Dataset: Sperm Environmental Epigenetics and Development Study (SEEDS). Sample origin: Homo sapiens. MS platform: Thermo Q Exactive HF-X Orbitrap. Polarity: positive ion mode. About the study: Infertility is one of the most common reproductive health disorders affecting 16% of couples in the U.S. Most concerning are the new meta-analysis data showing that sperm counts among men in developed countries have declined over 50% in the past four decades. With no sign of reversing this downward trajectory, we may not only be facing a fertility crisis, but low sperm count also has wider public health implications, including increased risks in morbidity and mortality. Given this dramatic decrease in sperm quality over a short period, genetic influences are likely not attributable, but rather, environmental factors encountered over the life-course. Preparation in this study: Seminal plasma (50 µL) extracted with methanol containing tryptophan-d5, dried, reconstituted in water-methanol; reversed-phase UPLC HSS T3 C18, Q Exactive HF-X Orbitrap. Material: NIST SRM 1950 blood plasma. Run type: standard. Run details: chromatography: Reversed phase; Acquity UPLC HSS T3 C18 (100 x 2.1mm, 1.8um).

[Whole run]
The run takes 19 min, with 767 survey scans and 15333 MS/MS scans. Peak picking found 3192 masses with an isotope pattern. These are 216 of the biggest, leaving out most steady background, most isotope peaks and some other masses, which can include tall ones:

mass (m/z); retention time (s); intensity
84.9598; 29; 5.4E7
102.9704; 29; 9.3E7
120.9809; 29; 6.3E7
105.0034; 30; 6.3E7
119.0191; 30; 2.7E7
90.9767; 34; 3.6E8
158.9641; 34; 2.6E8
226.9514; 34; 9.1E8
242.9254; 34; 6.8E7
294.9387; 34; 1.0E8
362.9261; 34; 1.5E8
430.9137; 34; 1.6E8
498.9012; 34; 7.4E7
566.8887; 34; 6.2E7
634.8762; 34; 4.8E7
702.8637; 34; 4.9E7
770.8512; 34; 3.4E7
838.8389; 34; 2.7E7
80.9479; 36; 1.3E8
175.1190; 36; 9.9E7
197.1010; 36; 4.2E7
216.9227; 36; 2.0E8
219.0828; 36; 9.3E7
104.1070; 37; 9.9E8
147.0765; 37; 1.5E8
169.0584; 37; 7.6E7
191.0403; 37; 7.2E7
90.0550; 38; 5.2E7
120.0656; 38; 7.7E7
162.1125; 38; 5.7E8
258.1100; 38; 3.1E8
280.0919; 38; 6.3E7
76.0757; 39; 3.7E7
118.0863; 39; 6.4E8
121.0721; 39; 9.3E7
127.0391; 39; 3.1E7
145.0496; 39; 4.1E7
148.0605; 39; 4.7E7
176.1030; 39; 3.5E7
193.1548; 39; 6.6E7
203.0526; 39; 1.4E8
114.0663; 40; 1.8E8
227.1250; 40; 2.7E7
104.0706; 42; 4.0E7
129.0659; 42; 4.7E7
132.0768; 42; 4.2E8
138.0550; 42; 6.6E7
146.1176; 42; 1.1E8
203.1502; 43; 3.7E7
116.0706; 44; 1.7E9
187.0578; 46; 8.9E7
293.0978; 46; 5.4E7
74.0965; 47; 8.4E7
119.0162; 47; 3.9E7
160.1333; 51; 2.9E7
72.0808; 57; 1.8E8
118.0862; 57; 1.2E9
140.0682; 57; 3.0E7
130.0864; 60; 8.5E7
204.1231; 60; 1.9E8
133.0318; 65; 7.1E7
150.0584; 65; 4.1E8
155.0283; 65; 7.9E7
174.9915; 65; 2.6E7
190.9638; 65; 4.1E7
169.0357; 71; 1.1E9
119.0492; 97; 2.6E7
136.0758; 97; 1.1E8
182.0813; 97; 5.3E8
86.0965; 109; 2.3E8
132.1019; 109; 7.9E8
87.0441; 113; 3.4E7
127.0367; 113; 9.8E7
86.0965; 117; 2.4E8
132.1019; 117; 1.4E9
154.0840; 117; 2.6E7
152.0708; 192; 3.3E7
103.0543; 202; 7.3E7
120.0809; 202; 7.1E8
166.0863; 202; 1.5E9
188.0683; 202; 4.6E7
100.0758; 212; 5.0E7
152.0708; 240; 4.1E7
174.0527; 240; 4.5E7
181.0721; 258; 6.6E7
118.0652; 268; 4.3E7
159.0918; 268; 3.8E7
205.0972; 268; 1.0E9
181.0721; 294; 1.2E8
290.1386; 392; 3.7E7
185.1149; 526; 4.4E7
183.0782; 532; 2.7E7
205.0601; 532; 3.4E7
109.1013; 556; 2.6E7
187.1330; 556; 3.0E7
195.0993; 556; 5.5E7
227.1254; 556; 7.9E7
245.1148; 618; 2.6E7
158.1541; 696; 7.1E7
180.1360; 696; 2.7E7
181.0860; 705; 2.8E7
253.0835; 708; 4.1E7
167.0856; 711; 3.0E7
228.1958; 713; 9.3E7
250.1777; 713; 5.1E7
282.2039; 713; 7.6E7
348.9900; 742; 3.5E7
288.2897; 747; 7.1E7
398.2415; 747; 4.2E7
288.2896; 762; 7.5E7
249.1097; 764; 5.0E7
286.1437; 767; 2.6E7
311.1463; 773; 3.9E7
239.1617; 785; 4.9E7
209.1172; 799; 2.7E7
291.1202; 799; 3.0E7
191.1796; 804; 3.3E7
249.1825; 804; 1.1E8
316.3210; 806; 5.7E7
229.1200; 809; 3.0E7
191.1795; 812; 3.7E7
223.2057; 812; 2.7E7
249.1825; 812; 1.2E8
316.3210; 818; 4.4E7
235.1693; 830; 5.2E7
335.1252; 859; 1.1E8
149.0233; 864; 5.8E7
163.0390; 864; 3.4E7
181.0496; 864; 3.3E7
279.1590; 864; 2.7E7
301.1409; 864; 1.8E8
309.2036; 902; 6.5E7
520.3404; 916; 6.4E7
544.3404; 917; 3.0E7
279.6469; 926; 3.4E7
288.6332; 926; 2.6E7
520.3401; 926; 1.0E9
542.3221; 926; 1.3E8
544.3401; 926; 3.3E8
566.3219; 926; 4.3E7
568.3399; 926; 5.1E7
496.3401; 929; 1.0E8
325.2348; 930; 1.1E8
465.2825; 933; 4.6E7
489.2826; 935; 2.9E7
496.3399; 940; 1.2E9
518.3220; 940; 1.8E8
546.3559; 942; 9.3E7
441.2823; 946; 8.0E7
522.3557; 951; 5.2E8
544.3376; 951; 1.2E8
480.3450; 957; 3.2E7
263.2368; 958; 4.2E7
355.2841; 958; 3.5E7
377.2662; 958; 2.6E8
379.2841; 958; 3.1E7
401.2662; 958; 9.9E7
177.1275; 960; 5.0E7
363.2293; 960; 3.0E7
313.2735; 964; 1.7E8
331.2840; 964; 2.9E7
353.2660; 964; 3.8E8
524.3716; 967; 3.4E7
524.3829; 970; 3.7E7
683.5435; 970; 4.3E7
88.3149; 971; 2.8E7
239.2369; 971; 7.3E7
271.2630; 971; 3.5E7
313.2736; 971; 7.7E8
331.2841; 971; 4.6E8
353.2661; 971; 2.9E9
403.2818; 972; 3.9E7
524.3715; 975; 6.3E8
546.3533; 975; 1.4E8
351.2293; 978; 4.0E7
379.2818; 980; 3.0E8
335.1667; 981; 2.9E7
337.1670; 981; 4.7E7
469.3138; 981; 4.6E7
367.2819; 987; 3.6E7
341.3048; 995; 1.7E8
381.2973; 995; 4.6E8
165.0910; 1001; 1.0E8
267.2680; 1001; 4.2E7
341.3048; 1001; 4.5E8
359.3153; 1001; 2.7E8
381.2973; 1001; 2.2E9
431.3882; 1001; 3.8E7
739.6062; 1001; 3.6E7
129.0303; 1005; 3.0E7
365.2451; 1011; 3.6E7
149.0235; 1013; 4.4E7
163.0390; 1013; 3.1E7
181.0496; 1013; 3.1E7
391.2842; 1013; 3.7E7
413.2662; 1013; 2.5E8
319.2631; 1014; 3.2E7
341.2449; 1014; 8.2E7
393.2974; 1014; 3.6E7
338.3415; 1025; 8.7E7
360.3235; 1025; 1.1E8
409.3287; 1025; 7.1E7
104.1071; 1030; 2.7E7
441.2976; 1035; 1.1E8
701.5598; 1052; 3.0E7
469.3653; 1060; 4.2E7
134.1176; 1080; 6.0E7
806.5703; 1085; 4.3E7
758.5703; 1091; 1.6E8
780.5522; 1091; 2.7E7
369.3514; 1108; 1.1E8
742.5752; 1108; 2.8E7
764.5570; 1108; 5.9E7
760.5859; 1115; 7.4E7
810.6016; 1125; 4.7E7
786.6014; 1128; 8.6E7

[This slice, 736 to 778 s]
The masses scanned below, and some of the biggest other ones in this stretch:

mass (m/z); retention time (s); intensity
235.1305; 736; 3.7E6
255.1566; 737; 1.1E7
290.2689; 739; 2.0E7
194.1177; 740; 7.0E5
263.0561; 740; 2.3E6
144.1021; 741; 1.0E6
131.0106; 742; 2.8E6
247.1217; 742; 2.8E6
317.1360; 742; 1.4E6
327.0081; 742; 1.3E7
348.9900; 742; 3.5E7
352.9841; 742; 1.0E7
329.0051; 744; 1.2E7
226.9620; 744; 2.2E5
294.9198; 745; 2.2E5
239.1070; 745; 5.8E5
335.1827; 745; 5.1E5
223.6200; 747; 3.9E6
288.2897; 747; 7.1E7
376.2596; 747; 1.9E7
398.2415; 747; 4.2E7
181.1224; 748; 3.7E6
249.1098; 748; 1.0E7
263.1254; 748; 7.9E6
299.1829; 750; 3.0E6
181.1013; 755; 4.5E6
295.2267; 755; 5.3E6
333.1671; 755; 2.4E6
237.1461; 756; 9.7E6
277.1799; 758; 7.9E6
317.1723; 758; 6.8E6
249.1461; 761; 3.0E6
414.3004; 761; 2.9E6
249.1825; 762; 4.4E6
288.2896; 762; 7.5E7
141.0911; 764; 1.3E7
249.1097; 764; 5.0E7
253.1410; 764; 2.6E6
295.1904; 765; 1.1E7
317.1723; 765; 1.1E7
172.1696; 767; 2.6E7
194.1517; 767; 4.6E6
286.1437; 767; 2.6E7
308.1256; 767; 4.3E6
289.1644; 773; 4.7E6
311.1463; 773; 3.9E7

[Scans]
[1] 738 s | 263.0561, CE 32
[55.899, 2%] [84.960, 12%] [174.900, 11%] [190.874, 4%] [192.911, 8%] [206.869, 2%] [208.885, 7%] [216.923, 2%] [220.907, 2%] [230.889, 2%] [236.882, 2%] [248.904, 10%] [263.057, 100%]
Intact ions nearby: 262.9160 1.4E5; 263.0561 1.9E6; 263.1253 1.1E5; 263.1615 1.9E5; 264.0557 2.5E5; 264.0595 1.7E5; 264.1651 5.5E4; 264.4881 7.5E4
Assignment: Likely inorganic or metal-containing ion. Estimated probability 0.80.

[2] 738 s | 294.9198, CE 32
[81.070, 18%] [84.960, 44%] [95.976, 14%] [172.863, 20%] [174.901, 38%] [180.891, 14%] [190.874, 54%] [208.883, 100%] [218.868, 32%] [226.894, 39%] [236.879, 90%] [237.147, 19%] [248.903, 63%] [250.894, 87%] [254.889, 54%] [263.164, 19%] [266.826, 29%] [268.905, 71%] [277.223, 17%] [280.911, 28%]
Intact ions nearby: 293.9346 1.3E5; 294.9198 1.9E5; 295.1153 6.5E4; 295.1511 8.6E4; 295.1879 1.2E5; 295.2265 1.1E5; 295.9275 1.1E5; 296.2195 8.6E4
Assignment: Likely inorganic or metal-containing ion. Estimated probability 0.80. The spectrum may be mixed.

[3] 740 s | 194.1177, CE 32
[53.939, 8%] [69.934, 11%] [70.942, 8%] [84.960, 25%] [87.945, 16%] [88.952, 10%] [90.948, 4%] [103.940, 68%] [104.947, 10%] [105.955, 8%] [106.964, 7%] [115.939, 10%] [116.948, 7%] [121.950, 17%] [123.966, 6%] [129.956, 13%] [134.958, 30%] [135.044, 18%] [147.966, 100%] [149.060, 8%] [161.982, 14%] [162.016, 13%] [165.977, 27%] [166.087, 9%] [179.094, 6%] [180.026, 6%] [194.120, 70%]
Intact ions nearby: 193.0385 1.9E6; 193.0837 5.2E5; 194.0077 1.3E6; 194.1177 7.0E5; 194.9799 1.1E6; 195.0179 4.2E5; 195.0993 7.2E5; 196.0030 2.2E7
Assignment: By mass alone: 166.087 C9H12NO2+. Formula: undetermined. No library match. The spectrum may be mixed.

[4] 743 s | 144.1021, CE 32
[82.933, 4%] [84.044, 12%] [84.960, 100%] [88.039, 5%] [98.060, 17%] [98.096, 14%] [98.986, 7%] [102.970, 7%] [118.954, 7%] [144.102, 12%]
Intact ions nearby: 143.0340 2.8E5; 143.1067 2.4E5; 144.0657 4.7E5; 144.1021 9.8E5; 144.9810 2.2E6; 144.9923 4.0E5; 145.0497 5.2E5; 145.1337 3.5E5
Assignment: The ion is C7H14NO2+. Much of the strong signal is not assigned to this ion.

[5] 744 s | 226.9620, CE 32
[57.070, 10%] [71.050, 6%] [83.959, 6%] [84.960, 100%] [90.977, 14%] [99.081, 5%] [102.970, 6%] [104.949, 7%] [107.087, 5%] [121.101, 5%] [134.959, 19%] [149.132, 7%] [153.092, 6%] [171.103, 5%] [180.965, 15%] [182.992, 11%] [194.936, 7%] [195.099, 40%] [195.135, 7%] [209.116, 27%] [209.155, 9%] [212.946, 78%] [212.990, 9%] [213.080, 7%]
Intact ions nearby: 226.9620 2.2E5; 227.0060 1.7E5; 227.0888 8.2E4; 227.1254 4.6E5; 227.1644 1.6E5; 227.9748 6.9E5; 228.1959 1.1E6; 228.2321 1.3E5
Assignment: Formula: undetermined. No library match. The spectrum may be mixed.

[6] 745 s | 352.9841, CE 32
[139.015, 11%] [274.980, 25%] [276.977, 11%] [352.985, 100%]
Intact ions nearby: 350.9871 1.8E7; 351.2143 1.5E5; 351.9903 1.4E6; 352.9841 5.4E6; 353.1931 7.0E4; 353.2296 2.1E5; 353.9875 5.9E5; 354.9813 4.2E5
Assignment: Likely inorganic or metal-containing ion. Estimated probability 0.80.

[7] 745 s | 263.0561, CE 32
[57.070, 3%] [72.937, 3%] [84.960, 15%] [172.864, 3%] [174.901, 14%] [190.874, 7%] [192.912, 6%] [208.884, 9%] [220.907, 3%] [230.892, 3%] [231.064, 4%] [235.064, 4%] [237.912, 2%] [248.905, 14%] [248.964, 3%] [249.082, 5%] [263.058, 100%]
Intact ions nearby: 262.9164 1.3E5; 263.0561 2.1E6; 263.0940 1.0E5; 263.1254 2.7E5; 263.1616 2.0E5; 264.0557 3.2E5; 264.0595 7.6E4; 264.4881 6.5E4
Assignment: Likely inorganic or metal-containing ion. Estimated probability 0.80.

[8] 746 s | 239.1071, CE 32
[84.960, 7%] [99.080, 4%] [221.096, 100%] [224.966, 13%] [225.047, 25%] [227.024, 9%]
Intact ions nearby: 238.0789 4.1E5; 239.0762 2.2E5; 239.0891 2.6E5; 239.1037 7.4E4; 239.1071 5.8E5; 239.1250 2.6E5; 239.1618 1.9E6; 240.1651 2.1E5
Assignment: Likely formula C16H14O2 ([M+H]+, ion C16H15O2+). Estimated probability 0.72. The spectrum may be mixed.
Assigned peaks: 221.096 = C16H13O+ loss of H2O

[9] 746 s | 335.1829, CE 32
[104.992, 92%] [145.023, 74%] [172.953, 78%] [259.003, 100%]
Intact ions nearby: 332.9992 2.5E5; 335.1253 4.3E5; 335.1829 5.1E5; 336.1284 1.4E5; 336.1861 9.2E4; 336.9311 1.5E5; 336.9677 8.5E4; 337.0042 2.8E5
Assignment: Best ion formula, uncertain: C17H28NaO5+. This ion alone may not settle the call.

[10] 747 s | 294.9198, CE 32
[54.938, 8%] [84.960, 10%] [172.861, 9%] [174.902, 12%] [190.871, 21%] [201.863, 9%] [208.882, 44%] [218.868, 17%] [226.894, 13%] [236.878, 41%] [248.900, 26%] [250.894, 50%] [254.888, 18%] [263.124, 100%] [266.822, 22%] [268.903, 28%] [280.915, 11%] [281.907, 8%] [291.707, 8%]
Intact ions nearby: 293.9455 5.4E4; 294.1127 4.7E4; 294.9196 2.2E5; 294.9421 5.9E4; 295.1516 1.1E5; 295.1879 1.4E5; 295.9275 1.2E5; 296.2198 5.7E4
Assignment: Likely inorganic or metal-containing ion. Estimated probability 0.80. The spectrum may be mixed.

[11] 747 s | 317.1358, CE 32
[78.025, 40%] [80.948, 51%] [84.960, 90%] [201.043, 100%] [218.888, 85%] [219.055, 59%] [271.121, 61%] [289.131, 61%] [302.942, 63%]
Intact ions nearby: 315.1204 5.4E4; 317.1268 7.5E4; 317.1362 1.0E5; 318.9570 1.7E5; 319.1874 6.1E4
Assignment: Best ion formula, uncertain: C16H22NaO5+. A better scan would help confirm this. Much of the strong signal is not assigned to this ion.

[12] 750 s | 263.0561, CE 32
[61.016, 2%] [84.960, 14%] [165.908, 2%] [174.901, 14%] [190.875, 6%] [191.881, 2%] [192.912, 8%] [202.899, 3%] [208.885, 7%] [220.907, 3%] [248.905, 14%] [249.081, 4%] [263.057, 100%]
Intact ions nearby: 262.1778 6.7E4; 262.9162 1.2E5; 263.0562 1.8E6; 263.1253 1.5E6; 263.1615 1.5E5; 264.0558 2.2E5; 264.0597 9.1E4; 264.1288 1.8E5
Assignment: Likely inorganic or metal-containing ion. Estimated probability 0.80.

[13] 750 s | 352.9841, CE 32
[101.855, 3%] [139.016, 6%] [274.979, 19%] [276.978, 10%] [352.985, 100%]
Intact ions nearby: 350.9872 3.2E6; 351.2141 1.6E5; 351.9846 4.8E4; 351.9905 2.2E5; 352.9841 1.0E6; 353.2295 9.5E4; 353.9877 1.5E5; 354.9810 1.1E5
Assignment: Likely inorganic or metal-containing ion. Estimated probability 0.80.

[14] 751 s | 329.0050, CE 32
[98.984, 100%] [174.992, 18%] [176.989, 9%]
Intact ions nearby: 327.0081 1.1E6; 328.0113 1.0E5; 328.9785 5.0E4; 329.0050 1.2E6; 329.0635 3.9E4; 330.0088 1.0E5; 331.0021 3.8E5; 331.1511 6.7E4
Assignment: Best ion formula, uncertain: C9H19Cl3O4P+. The selected precursor is its M+2 isotope peak. Estimated probability 0.78.

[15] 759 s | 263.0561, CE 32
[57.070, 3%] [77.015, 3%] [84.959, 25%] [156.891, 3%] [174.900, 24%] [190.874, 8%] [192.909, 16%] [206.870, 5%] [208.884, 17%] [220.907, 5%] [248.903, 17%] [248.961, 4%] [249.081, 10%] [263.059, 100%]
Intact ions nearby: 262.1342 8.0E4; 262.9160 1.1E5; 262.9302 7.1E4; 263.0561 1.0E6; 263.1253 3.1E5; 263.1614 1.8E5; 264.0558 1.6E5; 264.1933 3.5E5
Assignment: Likely inorganic or metal-containing ion. Estimated probability 0.80.

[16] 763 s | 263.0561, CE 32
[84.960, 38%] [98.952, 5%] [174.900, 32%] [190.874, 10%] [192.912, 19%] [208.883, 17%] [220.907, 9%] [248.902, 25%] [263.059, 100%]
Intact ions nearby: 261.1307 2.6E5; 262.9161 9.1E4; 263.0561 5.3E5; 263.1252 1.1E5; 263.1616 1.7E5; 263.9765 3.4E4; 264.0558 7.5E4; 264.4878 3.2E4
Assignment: Likely inorganic or metal-containing ion. Estimated probability 0.80.

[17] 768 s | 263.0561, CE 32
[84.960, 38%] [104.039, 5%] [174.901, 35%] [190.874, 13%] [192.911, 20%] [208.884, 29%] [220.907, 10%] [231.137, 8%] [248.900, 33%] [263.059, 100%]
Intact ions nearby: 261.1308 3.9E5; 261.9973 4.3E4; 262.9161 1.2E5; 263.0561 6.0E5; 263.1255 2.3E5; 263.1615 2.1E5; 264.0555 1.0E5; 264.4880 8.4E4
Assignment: Likely inorganic or metal-containing ion. Estimated probability 0.80.

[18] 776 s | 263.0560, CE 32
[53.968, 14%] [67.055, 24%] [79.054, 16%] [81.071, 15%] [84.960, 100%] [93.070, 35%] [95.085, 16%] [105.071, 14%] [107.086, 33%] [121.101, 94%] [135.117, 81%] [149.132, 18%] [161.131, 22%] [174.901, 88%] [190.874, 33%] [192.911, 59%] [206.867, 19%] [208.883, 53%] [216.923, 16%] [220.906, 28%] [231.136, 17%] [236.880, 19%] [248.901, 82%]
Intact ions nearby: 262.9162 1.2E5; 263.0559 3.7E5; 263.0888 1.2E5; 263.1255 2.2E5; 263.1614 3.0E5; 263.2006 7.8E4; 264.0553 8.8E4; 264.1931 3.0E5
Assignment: Likely inorganic or metal-containing ion. A better scan would help confirm this. Estimated probability 0.78. The spectrum may be mixed.

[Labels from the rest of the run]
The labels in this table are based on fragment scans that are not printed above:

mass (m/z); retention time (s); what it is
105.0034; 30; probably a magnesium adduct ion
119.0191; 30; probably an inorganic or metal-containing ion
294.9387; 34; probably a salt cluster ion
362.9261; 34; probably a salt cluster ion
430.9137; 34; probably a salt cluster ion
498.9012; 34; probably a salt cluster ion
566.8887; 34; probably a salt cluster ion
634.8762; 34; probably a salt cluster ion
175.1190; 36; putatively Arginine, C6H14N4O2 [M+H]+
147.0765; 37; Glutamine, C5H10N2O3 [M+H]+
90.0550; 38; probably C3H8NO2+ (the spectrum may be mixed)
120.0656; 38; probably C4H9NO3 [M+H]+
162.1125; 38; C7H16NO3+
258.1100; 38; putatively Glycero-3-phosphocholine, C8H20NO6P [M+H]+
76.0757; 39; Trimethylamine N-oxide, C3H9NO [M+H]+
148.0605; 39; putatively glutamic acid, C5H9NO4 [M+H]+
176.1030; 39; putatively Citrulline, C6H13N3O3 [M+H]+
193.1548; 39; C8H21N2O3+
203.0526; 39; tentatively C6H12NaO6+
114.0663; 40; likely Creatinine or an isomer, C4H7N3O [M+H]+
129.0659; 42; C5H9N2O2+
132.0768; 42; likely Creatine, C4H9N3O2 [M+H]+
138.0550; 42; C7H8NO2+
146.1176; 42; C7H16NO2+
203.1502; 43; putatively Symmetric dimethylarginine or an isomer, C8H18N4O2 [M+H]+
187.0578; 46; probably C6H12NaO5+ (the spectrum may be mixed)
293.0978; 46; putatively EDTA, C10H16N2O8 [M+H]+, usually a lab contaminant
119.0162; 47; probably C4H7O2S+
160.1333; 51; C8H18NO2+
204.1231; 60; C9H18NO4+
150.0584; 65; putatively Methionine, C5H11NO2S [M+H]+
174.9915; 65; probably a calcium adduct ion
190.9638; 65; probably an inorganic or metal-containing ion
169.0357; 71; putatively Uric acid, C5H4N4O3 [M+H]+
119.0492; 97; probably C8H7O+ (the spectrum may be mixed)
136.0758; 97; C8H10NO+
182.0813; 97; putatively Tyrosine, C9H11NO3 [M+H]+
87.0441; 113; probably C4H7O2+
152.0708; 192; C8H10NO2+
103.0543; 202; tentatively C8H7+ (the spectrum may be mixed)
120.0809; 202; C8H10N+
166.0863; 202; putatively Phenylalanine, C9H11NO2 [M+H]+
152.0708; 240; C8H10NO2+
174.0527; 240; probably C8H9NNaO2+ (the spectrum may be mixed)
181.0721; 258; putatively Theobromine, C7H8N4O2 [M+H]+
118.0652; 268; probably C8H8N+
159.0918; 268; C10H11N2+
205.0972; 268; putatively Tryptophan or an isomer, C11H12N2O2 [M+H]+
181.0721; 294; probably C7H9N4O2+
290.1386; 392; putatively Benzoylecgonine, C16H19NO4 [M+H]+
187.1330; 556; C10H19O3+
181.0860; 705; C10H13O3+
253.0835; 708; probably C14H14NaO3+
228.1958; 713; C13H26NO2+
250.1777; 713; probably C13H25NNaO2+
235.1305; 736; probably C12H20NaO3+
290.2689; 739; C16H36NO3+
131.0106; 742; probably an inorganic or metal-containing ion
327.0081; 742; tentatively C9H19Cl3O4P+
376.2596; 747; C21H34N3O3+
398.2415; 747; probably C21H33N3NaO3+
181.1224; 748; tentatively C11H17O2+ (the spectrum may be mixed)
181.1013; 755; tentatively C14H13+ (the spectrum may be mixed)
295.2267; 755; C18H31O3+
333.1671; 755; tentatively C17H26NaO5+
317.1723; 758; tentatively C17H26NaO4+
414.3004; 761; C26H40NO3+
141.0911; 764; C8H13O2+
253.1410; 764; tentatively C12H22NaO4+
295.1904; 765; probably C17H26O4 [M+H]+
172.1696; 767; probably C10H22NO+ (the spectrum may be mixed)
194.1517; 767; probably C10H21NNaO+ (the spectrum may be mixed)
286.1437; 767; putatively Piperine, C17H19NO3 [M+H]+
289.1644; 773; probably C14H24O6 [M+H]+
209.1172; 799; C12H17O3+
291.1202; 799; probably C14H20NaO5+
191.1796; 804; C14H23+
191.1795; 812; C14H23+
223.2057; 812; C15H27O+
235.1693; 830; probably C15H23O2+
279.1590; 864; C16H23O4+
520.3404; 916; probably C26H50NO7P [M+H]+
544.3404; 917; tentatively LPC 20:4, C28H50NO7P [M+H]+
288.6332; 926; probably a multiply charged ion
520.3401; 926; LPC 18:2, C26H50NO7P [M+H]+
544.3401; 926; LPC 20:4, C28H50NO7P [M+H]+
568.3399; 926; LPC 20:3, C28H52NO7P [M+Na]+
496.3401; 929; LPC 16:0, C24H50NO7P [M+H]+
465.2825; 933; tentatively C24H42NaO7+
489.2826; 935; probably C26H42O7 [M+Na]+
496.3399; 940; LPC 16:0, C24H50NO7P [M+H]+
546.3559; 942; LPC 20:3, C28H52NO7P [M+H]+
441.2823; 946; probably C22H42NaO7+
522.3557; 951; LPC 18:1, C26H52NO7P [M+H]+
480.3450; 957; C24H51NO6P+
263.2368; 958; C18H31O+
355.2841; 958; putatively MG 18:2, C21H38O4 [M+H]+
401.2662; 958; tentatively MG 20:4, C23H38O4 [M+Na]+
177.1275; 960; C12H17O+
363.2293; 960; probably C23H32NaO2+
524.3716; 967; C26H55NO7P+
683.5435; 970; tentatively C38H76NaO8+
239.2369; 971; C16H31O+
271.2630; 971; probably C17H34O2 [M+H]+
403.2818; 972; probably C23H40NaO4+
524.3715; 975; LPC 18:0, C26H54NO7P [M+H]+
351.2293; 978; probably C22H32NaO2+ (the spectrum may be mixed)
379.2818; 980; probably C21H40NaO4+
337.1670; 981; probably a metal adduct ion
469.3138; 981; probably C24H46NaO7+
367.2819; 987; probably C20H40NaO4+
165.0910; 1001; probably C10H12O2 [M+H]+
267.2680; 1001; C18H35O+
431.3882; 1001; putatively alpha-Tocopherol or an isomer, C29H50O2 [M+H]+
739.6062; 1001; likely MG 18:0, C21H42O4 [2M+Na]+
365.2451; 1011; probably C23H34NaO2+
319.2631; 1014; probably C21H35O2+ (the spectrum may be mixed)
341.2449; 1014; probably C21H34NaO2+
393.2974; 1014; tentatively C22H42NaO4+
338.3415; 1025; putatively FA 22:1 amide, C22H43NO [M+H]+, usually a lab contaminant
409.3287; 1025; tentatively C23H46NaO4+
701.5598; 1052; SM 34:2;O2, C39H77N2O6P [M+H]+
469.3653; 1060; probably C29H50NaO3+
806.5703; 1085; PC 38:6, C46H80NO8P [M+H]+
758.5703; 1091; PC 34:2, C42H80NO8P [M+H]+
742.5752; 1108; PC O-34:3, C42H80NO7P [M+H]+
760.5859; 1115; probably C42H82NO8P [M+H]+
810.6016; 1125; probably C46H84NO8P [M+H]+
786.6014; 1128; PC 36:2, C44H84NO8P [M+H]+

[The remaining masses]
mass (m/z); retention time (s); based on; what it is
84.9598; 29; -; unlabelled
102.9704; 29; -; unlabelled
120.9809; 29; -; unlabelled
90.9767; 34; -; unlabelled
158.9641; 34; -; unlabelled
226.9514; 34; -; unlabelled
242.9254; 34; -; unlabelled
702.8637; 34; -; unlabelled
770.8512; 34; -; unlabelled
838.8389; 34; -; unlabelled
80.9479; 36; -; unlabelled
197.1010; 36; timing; probably [M+Na]+ of the molecule that gives 175.1190 (putatively Arginine)
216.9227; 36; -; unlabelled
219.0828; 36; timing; probably [M+2Na-H]+ of the molecule that gives 175.1190 (putatively Arginine)
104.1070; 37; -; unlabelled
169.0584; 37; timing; probably [M+Na]+ of the molecule that gives 147.0765 (Glutamine)
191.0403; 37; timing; probably [M+2Na-H]+ of the molecule that gives 147.0765 (Glutamine)
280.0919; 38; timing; probably [M+Na]+ of the molecule that gives 258.1100 (putatively Glycero-3-phosphocholine)
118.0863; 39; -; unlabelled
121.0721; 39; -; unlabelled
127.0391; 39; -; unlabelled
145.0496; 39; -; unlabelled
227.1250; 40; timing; probably [2M+H]+ of the molecule that gives 114.0663 (likely Creatinine or an isomer)
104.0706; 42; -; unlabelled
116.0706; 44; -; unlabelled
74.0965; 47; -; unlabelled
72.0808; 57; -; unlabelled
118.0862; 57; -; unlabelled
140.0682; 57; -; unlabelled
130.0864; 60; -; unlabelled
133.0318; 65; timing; probably [M+H-NH3]+ of the molecule that gives 150.0584 (putatively Methionine)
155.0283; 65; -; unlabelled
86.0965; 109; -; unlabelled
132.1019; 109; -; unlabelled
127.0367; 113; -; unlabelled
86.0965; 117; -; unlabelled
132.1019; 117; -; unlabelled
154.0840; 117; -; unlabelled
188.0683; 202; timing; probably [M+Na]+ of the molecule that gives 166.0863 (putatively Phenylalanine)
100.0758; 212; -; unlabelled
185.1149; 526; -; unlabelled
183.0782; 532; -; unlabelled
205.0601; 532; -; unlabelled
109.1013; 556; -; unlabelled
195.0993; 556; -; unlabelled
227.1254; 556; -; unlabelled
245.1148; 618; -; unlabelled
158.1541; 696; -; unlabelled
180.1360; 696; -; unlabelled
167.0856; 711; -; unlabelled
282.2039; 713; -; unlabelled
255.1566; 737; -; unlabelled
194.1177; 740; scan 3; unlabelled
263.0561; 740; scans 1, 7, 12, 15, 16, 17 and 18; probably an inorganic or metal-containing ion
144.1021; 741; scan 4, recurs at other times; probably C7H14NO2+ (the spectrum may be mixed) (perhaps background, or a peak's tail)
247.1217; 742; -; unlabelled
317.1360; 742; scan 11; tentatively C16H22NaO5+ (the spectrum may be mixed)
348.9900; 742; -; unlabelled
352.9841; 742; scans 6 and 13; probably an inorganic or metal-containing ion
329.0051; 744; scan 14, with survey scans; probably an isotope peak of 327.0081
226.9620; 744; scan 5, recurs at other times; unlabelled (perhaps background, or a peak's tail)
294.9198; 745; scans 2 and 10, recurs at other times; probably an inorganic or metal-containing ion (perhaps background, or a peak's tail)
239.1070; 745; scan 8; probably C16H14O2 [M+H]+ (the spectrum may be mixed)
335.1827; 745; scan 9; tentatively C17H28NaO5+
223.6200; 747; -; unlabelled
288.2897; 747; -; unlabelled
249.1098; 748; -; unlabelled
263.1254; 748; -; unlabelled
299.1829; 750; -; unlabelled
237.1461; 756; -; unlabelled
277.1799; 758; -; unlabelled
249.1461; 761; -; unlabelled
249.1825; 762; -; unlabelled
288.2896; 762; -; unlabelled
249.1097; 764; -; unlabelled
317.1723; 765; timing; probably [M+Na]+ of the molecule that gives 295.1904 (C17H26O4)
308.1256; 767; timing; probably [M+Na]+ of the molecule that gives 286.1437 (putatively Piperine)
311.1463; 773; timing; probably [M+Na]+ of the molecule that gives 289.1644 (C14H24O6)
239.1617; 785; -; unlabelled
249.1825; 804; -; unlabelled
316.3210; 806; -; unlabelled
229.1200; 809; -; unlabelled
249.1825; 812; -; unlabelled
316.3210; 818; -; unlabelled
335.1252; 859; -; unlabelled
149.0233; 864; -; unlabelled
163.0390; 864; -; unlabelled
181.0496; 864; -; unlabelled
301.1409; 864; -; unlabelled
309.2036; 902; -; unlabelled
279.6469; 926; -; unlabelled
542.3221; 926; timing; probably [M+Na]+ of the molecule that gives 520.3401 (LPC 18:2)
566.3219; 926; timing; probably [M+Na]+ of the molecule that gives 544.3401 (LPC 20:4)
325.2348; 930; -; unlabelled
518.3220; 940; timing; probably [M+Na]+ of the molecule that gives 496.3399 (LPC 16:0)
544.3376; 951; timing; probably [M+Na]+ of the molecule that gives 522.3557 (LPC 18:1)
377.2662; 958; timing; probably [M+Na]+ of the molecule that gives 355.2841 (putatively MG 18:2)
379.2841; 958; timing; probably [M+H]+ of the molecule that gives 401.2662 (tentatively MG 20:4)
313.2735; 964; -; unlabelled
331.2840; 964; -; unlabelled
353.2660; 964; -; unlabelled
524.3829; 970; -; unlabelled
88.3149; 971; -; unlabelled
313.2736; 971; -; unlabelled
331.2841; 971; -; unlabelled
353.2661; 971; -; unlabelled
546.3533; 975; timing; probably [M+Na]+ of the molecule that gives 524.3715 (LPC 18:0)
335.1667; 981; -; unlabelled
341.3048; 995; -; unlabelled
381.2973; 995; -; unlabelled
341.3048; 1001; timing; probably [M+H-H2O]+ of the molecule that gives 739.6062 (likely MG 18:0)
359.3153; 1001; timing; probably [M+H]+ of the molecule that gives 739.6062 (likely MG 18:0)
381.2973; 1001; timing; probably [M+Na]+ of the molecule that gives 739.6062 (likely MG 18:0)
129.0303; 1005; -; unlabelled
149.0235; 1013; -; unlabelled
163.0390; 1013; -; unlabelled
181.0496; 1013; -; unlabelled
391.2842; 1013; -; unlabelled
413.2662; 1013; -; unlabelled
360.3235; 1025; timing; probably [M+Na]+ of the molecule that gives 338.3415 (putatively FA 22:1 amide), usually a lab contaminant
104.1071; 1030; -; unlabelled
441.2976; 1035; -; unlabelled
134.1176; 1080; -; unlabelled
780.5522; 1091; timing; probably [M+Na]+ of the molecule that gives 758.5703 (PC 34:2)
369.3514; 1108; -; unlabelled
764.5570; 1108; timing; probably [M+Na]+ of the molecule that gives 742.5752 (PC O-34:3)

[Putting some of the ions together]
- At 36 s, 3 masses probably come from one molecule, putatively Arginine (C6H14N4O2): 175.1190 [M+H]+, 197.1010 [M+Na]+ and 219.0828 [M+2Na-H]+.
- At 37 s, 3 masses probably come from one molecule, Glutamine (C5H10N2O3): 147.0765 [M+H]+, 169.0584 [M+Na]+ and 191.0403 [M+2Na-H]+.
- At 38 s, 2 masses probably come from one molecule, putatively Glycero-3-phosphocholine (C8H20NO6P): 258.1100 [M+H]+ and 280.0919 [M+Na]+.
- At 40 s, 2 masses probably come from one molecule, likely Creatinine or an isomer (C4H7N3O): 114.0663 [M+H]+ and 227.1250 [2M+H]+.
- At 65 s, 2 masses probably come from one molecule, putatively Methionine (C5H11NO2S): 150.0584 [M+H]+ and 133.0318 [M+H-NH3]+.
- At 202 s, 2 masses probably come from one molecule, putatively Phenylalanine (C9H11NO2): 166.0863 [M+H]+ and 188.0683 [M+Na]+.
- At 765 s, 2 masses probably come from one molecule, C17H26O4: 295.1904 [M+H]+ and 317.1723 [M+Na]+.
- At 767 s, 2 masses probably come from one molecule, putatively Piperine (C17H19NO3): 286.1437 [M+H]+ and 308.1256 [M+Na]+.
- At 773 s, 2 masses probably come from one molecule, C14H24O6: 289.1644 [M+H]+ and 311.1463 [M+Na]+.
- At 926 s, 2 masses probably come from one molecule, LPC 18:2 (C26H50NO7P): 520.3401 [M+H]+ and 542.3221 [M+Na]+.
- At 926 s, 2 masses probably come from one molecule, LPC 20:4 (C28H50NO7P): 544.3401 [M+H]+ and 566.3219 [M+Na]+.
- At 940 s, 2 masses probably come from one molecule, LPC 16:0 (C24H50NO7P): 496.3399 [M+H]+ and 518.3220 [M+Na]+.
- At 951 s, 2 masses probably come from one molecule, LPC 18:1 (C26H52NO7P): 522.3557 [M+H]+ and 544.3376 [M+Na]+.
- At 958 s, 2 masses probably come from one molecule, putatively MG 18:2 (C21H38O4): 355.2841 [M+H]+ and 377.2662 [M+Na]+.
- At 958 s, 2 masses probably come from one molecule, tentatively MG 20:4 (C23H38O4): 401.2662 [M+Na]+ and 379.2841 [M+H]+.
- At 975 s, 2 masses probably come from one molecule, LPC 18:0 (C26H54NO7P): 524.3715 [M+H]+ and 546.3533 [M+Na]+.
- At 1001 s, 4 masses probably come from one molecule, likely MG 18:0 (C21H42O4): 739.6062 [2M+Na]+, 359.3153 [M+H]+, 381.2973 [M+Na]+ and 341.3048 [M+H-H2O]+.
- At 1025 s, 2 masses probably come from one molecule, putatively FA 22:1 amide (C22H43NO), usually a lab contaminant: 338.3415 [M+H]+ and 360.3235 [M+Na]+.
- At 1091 s, 2 masses probably come from one molecule, PC 34:2 (C42H80NO8P): 758.5703 [M+H]+ and 780.5522 [M+Na]+.
- At 1108 s, 2 masses probably come from one molecule, PC O-34:3 (C42H80NO7P): 742.5752 [M+H]+ and 764.5570 [M+Na]+.